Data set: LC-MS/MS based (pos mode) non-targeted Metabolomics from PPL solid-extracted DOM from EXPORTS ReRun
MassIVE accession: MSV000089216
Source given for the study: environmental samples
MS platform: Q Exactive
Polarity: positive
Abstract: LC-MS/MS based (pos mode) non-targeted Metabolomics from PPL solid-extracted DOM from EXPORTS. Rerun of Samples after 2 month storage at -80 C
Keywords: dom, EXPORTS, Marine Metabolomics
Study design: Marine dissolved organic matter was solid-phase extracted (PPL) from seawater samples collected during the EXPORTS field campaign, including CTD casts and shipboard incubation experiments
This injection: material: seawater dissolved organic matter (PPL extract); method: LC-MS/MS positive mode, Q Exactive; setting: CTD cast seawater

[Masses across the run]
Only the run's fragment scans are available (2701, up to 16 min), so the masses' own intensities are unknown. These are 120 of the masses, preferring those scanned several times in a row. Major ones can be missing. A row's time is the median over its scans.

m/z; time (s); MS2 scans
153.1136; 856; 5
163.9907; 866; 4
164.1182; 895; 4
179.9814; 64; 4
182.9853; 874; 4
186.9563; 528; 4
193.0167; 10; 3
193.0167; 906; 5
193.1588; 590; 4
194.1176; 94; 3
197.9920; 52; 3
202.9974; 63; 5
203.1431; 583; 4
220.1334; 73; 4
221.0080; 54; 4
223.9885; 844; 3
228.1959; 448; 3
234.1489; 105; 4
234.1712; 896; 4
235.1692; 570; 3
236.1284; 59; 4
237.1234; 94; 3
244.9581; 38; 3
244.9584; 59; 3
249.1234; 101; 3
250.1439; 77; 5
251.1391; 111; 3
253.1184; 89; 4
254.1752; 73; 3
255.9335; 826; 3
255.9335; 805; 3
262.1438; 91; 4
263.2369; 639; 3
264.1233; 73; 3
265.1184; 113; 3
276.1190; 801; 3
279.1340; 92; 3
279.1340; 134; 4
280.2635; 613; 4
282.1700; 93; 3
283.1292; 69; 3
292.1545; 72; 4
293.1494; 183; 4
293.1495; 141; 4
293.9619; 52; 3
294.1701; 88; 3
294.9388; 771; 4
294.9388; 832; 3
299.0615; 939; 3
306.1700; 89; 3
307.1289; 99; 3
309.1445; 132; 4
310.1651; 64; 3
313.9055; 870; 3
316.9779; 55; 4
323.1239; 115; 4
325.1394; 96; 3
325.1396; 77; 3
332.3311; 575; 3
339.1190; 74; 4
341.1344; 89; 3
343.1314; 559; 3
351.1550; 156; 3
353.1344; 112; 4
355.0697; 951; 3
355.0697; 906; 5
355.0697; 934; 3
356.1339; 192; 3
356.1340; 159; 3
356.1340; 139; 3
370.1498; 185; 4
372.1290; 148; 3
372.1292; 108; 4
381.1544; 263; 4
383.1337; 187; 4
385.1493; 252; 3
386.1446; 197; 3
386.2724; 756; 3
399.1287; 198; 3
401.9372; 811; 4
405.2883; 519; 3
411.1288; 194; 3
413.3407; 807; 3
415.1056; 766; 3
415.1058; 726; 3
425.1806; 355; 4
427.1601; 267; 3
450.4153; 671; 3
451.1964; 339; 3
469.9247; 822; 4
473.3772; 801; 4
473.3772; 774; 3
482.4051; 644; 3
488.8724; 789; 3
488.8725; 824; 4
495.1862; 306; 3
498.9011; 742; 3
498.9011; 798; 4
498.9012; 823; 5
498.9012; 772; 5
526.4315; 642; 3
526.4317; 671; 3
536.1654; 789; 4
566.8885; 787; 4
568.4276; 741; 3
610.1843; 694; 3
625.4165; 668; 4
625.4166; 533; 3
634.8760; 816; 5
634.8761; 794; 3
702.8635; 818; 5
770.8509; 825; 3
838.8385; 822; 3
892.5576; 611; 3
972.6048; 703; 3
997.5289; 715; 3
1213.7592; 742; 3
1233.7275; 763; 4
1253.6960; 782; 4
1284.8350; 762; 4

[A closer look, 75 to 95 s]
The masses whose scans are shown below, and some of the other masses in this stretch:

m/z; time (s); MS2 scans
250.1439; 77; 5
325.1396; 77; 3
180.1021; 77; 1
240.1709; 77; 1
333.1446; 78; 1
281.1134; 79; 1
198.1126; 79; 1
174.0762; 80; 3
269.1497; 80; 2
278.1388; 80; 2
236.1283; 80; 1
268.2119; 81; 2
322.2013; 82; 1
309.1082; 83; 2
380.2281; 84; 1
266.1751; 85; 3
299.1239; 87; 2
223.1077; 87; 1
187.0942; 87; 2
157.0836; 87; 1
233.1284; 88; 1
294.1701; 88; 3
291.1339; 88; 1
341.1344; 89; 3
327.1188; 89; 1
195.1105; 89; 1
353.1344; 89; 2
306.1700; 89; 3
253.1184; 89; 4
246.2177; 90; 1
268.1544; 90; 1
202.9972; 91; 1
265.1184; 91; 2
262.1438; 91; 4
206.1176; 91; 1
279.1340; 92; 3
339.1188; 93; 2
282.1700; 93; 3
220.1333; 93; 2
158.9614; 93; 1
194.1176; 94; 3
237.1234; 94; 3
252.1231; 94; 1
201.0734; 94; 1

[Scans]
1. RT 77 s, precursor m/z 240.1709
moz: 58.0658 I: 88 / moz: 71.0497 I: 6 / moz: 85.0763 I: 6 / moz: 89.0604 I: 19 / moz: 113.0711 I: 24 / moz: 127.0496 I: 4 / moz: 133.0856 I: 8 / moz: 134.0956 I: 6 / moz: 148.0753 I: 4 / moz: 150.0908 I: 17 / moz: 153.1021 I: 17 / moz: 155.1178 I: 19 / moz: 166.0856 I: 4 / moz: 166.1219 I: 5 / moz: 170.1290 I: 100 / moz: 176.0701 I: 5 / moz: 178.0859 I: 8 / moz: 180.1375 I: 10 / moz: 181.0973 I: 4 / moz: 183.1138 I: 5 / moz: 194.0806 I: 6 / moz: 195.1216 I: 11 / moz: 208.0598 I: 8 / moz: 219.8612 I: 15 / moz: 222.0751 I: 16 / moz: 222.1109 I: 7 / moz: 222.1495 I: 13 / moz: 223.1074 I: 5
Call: Tentative composition C12H22N3O2+. Estimated probability 0.67.
Peak assignments: 58.0658: C3H8N+; 71.0497: C4H7O+; 85.0763: C4H9N2+; 113.0711: C5H9N2O+; 153.1021: C8H13N2O+; 155.1178: C8H15N2O+; 170.1290: C8H16N3O+; 181.0973: C9H13N2O2+; 183.1138: C9H15N2O2+

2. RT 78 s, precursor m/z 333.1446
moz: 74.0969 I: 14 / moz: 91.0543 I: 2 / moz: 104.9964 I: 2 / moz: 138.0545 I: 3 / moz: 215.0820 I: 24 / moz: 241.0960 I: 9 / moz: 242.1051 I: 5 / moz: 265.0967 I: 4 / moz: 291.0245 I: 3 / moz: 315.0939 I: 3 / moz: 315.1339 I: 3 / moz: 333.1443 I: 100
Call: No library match. No formula scored well. Neutral losses: H2O to 315.1339. By mass alone: 91.0543 C7H7+, 74.0969 C4H12N+.

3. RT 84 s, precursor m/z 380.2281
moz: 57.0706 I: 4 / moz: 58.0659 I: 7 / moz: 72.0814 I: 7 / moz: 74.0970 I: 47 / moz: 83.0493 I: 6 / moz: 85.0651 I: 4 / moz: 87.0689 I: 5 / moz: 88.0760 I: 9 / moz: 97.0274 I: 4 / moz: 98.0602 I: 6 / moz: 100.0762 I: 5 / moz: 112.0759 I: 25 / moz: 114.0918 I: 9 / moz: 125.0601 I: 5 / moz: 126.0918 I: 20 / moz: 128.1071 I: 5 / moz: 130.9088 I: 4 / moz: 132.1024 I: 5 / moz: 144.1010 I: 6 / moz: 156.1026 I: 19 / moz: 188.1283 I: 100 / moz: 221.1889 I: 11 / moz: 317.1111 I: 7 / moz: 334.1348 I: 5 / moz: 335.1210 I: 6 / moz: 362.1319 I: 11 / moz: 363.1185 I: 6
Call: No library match. Formula candidates: C17H34NO8+, score 0.80. If C17H34NO8+: assigned product ions: 188.1283 C9H18NO3+, 156.1026 C8H14NO2+, 125.0601 C7H9O2+, 85.0651 C5H9O+, 83.0493 C5H7O+.

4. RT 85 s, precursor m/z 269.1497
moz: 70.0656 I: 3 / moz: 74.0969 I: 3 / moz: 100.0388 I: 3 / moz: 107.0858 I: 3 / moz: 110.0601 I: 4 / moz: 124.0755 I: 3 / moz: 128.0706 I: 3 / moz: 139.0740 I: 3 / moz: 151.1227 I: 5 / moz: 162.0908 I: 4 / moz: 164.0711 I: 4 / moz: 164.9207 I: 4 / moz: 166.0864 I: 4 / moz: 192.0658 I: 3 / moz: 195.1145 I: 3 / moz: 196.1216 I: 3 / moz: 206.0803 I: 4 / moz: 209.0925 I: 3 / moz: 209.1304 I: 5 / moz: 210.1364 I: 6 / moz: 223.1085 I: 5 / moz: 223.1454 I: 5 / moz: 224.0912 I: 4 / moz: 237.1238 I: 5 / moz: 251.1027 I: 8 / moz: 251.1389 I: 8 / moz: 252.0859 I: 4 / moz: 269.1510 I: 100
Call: C13H21N2O4+; most likely C13H20N2O4 as [M+H]+. No structure assigned. Estimated probability 0.78.
Peak assignments: 70.0656: C4H8N+; 74.0969: C4H12N+; 100.0388: C4H6NO2+; 107.0858: C8H11+; 110.0601: C6H8NO+; 124.0755: C7H10NO+; 128.0706: C6H10NO2+; 151.1227: C9H15N2+; 164.0711: C9H10NO2+; 166.0864: C9H12NO2+; 192.0658: C10H10NO3+; 196.1216: C10H16N2O2+•; 209.0925: C10H13N2O3+; 210.1364: C11H18N2O2+•; 223.1085: C11H15N2O3+; 223.1454: C12H19N2O2+; 237.1238: C12H17N2O3+; 251.1389: C13H19N2O3+; 269.1510: C13H21N2O4+ precursor

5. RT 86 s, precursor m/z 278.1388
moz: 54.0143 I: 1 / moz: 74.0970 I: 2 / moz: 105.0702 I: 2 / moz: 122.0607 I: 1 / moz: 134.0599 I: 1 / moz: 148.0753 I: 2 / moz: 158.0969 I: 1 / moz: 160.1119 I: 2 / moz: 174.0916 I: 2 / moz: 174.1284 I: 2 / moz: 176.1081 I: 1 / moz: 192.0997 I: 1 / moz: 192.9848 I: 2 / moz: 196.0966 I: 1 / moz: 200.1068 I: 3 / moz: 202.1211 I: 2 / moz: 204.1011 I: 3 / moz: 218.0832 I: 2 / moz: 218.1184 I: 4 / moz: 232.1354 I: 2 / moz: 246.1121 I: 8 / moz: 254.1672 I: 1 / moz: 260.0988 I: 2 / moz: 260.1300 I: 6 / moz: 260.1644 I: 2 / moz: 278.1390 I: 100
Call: The ion is C15H20NO4+.

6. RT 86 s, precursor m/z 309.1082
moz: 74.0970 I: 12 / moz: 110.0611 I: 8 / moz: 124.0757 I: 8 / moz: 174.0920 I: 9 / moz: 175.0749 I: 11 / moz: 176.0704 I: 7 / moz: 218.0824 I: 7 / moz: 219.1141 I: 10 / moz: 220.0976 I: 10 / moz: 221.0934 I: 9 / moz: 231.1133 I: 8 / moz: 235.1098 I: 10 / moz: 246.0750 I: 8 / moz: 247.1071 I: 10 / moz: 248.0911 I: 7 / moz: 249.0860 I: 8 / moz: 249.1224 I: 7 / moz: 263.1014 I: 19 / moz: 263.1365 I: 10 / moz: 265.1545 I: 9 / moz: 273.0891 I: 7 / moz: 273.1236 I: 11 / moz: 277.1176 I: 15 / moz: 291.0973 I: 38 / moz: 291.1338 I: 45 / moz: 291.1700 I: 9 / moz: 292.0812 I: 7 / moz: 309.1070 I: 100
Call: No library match. No formula scored well. Neutral losses: 2 H2O to 273.0891. By mass alone: 124.0757 C7H10NO+, 74.0970 C4H12N+.

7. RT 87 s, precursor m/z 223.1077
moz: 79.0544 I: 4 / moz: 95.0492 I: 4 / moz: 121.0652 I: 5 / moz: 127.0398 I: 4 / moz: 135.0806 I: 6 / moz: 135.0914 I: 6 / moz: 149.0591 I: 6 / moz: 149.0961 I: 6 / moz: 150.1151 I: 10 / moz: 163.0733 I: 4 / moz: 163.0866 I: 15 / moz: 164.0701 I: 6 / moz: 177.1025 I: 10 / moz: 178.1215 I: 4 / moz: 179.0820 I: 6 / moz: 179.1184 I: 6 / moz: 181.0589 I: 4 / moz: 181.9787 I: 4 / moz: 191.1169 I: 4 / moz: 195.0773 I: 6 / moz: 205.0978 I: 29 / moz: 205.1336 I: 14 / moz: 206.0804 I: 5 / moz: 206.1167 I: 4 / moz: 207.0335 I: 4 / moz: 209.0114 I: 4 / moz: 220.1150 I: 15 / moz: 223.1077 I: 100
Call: C11H15N2O3+; most likely C11H14N2O3 as [M+H]+. No structure assigned. Estimated probability 0.83.
Peak assignments: 79.0544: C6H7+; 95.0492: C6H7O+; 121.0652: C8H9O+; 127.0398: C6H7O3+; 135.0806: C9H11O+; 135.0914: C8H11N2+; 149.0961: C10H13O+; 150.1151: C9H14N2+•; 163.0866: C9H11N2O+; 164.0701: C9H10NO2+; 177.1025: C10H13N2O+; 179.0820: C9H11N2O2+; 179.1184: C10H15N2O+; 195.0773: C9H11N2O3+; 205.0978: C11H13N2O2+; 223.1077: C11H15N2O3+ precursor

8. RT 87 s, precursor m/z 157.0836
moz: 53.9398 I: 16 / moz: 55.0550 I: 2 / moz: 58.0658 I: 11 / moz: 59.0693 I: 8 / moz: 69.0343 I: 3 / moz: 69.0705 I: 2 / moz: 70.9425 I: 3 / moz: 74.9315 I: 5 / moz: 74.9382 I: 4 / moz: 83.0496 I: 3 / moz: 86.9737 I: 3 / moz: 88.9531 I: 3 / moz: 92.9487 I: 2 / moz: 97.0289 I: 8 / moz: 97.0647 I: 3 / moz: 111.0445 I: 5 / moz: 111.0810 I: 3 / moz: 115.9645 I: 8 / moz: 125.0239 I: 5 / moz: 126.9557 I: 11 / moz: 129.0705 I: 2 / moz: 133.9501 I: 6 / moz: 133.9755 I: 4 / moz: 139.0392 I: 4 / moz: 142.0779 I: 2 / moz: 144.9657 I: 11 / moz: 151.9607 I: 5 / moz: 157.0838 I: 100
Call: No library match. No formula scored well. By mass alone: 111.0445 C6H7O2+, 97.0289 C5H5O2+, 83.0496 C5H7O+.

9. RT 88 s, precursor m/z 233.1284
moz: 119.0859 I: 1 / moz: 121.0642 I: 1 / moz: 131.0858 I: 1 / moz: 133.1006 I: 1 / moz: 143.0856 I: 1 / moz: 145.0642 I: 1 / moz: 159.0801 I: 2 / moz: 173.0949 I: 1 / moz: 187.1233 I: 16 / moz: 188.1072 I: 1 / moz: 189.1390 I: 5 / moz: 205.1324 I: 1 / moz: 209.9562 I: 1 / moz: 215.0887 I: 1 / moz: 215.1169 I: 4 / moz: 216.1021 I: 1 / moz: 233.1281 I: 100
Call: C13H17N2O2+; most likely C13H16N2O2 as [M+H]+. No structure assigned. Estimated probability 0.73.
Peak assignments: 119.0859: C9H11+; 131.0858: C10H11+; 133.1006: C10H13+; 143.0856: C11H11+; 159.0801: C11H11O+; 187.1233: C12H15N2+; 188.1072: C12H14NO+; 189.1390: C12H17N2+; 216.1021: C13H14NO2+; 233.1281: C13H17N2O2+ precursor

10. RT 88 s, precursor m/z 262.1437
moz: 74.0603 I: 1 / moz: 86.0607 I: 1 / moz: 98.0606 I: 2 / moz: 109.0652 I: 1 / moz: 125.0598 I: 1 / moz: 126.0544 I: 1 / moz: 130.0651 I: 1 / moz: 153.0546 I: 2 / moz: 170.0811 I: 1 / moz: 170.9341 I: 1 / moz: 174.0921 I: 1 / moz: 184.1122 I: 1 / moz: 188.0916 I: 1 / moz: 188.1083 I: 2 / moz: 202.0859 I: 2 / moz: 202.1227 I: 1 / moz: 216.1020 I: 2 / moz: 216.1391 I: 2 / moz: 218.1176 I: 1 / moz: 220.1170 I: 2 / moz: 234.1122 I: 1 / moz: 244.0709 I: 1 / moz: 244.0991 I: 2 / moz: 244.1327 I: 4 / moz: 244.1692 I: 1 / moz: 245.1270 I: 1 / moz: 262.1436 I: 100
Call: The ion is C15H20NO3+. Estimated probability 0.99.
Peak assignments: 74.0603: C3H8NO+; 86.0607: C4H8NO+; 98.0606: C5H8NO+; 109.0652: C7H9O+; 125.0598: C7H9O2+; 126.0544: C6H8NO2+; 130.0651: C9H8N+; 153.0546: C8H9O3+; 170.0811: C8H12NO3+; 174.0921: C11H12NO+; 184.1122: C13H14N+; 188.1083: C12H14NO+; 202.1227: C13H16NO+; 216.1020: C13H14NO2+; 216.1391: C14H18NO+; 218.1176: C13H16NO2+; 262.1436: C15H20NO3+ precursor

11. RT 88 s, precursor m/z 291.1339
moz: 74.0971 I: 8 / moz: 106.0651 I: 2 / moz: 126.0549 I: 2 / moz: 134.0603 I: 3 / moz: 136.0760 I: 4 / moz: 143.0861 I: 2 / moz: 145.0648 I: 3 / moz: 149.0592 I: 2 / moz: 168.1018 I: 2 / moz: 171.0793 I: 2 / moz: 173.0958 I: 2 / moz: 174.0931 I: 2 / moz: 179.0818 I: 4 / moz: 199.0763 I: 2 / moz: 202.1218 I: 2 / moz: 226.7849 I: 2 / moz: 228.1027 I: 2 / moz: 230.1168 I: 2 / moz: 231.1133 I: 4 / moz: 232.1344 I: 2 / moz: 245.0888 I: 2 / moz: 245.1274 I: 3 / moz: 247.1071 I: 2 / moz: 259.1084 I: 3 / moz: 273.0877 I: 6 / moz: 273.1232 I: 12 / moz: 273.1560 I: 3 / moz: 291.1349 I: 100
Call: C15H19N2O4+; most likely C15H18N2O4 as [M+H]+. No structure assigned. Estimated probability 0.78.
Peak assignments: 74.0971: C4H12N+; 106.0651: C7H8N+; 126.0549: C6H8NO2+; 134.0603: C8H8NO+; 136.0760: C8H10NO+; 143.0861: C11H11+; 145.0648: C10H9O+; 149.0592: C9H9O2+; 168.1018: C9H14NO2+; 173.0958: C12H13O+; 179.0818: C9H11N2O2+; 199.0763: C13H11O2+; 228.1027: C14H14NO2+; 231.1133: C13H15N2O2+; 232.1344: C14H18NO2+; 259.1084: C14H15N2O3+; 291.1349: C15H19N2O4+ precursor

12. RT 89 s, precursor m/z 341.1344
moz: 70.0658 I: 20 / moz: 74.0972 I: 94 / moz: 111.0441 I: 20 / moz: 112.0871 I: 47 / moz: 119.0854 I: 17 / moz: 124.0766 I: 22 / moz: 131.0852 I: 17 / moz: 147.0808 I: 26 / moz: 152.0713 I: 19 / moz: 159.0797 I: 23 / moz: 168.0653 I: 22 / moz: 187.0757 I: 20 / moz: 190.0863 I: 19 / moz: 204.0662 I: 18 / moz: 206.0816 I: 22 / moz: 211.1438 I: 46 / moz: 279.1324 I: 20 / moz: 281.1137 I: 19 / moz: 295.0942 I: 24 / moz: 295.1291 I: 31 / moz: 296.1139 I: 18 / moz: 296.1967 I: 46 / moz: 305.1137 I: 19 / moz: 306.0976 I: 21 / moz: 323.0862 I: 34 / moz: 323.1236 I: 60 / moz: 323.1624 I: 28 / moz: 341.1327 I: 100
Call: Tentative composition C15H21N2O7+. Estimated probability 0.81.
Peak assignments: 70.0658: C4H8N+; 74.0972: C4H12N+; 111.0441: C6H7O2+; 119.0854: C9H11+; 124.0766: C7H10NO+; 131.0852: C10H11+; 147.0808: C10H11O+; 152.0713: C8H10NO2+; 168.0653: C8H10NO3+; 187.0757: C12H11O2+; 190.0863: C11H12NO2+; 204.0662: C11H10NO3+; 206.0816: C11H12NO3+; 211.1438: C11H19N2O2+; 281.1137: C13H17N2O5+; 295.0942: C13H15N2O6+; 295.1291: C14H19N2O5+; 296.1139: C14H18NO6+; 305.1137: C15H17N2O5+; 306.0976: C15H16NO6+; 341.1327: C15H21N2O7+ precursor

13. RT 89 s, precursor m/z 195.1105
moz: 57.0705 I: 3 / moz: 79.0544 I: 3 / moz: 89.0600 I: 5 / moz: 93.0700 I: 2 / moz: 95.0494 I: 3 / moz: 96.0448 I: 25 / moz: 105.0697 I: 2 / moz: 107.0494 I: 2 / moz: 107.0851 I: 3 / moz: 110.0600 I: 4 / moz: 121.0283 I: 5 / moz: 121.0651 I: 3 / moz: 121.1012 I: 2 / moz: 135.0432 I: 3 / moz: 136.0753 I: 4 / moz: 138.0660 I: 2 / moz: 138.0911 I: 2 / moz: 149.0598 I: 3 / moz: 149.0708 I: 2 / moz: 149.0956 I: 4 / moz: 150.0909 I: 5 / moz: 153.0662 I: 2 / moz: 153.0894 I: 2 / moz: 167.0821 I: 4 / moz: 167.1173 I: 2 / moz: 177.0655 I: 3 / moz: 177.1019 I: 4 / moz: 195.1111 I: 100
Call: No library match. No formula scored well. By mass alone: 89.0600 C4H9O2+, 57.0705 C4H9+.

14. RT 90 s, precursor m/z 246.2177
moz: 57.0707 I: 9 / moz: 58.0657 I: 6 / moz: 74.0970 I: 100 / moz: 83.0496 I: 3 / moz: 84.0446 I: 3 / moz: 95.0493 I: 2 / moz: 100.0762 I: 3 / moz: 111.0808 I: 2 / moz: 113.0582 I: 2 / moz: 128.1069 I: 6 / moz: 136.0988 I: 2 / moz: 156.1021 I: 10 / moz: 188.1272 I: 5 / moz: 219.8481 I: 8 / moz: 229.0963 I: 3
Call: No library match. Formula candidates: C12H28N3O2+, score 0.39. By mass alone: 128.1069 C7H14NO+, 74.0970 C4H12N+, 58.0657 C3H8N+.

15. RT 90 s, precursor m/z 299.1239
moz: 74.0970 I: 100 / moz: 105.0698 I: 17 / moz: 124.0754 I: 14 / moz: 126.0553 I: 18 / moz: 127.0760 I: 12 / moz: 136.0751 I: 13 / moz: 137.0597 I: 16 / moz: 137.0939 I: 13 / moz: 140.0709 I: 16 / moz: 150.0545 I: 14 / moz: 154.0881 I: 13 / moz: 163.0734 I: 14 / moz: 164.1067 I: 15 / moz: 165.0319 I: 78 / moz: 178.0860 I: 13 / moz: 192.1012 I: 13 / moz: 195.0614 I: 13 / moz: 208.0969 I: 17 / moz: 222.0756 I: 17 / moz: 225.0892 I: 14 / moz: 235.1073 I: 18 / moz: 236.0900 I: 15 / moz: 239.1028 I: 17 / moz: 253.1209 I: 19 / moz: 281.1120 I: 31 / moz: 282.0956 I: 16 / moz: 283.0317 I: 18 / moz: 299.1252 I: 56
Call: C13H19N2O6+; most likely C13H18N2O6 as [M+H]+. No structure assigned. This scan alone may not settle the call. Estimated probability 0.72.
Peak assignments: 74.0970: C4H12N+; 105.0698: C8H9+; 124.0754: C7H10NO+; 126.0553: C6H8NO2+; 127.0760: C7H11O2+; 137.0597: C8H9O2+; 140.0709: C7H10NO2+; 150.0545: C8H8NO2+; 164.1067: C10H14NO+; 178.0860: C10H12NO2+; 195.0614: C5H11N2O6+; 208.0969: C11H14NO3+; 239.1028: C11H15N2O4+; 299.1252: C13H19N2O6+ precursor

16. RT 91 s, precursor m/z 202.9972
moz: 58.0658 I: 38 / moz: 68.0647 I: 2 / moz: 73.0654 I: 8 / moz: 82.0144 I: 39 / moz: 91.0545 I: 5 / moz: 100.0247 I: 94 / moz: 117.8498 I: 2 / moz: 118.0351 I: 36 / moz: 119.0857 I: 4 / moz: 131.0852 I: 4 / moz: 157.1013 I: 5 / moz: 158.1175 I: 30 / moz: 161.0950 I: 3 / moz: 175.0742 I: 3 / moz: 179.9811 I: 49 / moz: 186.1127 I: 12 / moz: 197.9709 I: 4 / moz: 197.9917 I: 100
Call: Reads as magnesium adduct ion (MgC4H7N2O4S+). Estimated probability 0.50.

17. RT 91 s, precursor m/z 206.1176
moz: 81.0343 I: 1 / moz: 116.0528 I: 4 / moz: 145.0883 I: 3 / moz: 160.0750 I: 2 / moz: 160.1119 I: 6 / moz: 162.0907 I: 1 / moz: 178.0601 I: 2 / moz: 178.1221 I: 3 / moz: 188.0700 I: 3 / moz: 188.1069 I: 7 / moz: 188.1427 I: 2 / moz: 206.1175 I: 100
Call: The ion is C12H16NO2+.

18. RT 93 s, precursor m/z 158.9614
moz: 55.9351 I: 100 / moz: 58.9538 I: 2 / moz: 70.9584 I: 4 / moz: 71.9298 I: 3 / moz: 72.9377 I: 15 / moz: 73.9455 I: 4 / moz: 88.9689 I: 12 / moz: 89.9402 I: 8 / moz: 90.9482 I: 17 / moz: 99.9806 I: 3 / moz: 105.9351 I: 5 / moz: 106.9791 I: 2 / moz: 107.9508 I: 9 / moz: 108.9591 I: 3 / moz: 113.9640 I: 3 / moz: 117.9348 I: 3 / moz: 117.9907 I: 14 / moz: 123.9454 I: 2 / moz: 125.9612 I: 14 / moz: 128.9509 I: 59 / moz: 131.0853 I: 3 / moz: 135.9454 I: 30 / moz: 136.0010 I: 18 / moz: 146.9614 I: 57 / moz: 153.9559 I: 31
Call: Reads as salt cluster ion. Estimated probability 0.80.

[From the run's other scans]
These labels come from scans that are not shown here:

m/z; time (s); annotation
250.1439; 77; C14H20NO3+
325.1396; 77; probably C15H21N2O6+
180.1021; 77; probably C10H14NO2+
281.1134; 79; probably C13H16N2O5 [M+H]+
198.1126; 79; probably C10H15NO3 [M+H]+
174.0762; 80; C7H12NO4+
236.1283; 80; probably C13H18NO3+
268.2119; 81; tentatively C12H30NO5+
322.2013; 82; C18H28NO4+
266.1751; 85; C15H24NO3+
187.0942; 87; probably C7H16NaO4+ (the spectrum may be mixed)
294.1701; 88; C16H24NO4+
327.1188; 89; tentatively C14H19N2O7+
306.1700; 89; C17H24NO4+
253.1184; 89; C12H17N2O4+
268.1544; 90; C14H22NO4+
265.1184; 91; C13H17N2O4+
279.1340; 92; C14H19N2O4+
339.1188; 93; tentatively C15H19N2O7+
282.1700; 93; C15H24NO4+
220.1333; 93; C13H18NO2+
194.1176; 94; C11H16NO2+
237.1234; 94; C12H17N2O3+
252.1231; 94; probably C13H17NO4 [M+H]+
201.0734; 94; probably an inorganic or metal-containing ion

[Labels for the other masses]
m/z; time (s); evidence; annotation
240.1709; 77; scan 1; tentatively C12H22N3O2+
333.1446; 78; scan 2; unassigned
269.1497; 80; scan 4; probably C13H20N2O4 [M+H]+
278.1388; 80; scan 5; probably C15H20NO4+
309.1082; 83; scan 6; unassigned
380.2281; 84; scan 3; unassigned
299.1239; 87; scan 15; probably C13H18N2O6 [M+H]+
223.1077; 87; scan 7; probably C11H14N2O3 [M+H]+
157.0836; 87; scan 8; unassigned
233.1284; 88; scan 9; probably C13H16N2O2 [M+H]+
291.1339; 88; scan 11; probably C15H18N2O4 [M+H]+
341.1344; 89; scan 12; tentatively C15H21N2O7+
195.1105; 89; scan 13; unassigned
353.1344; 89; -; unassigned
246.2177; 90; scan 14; unassigned
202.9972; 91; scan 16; probably a magnesium adduct ion
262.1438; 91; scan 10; C15H20NO3+
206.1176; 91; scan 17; probably C12H16NO2+
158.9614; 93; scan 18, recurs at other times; probably a salt cluster ion (perhaps background, or a peak's tail)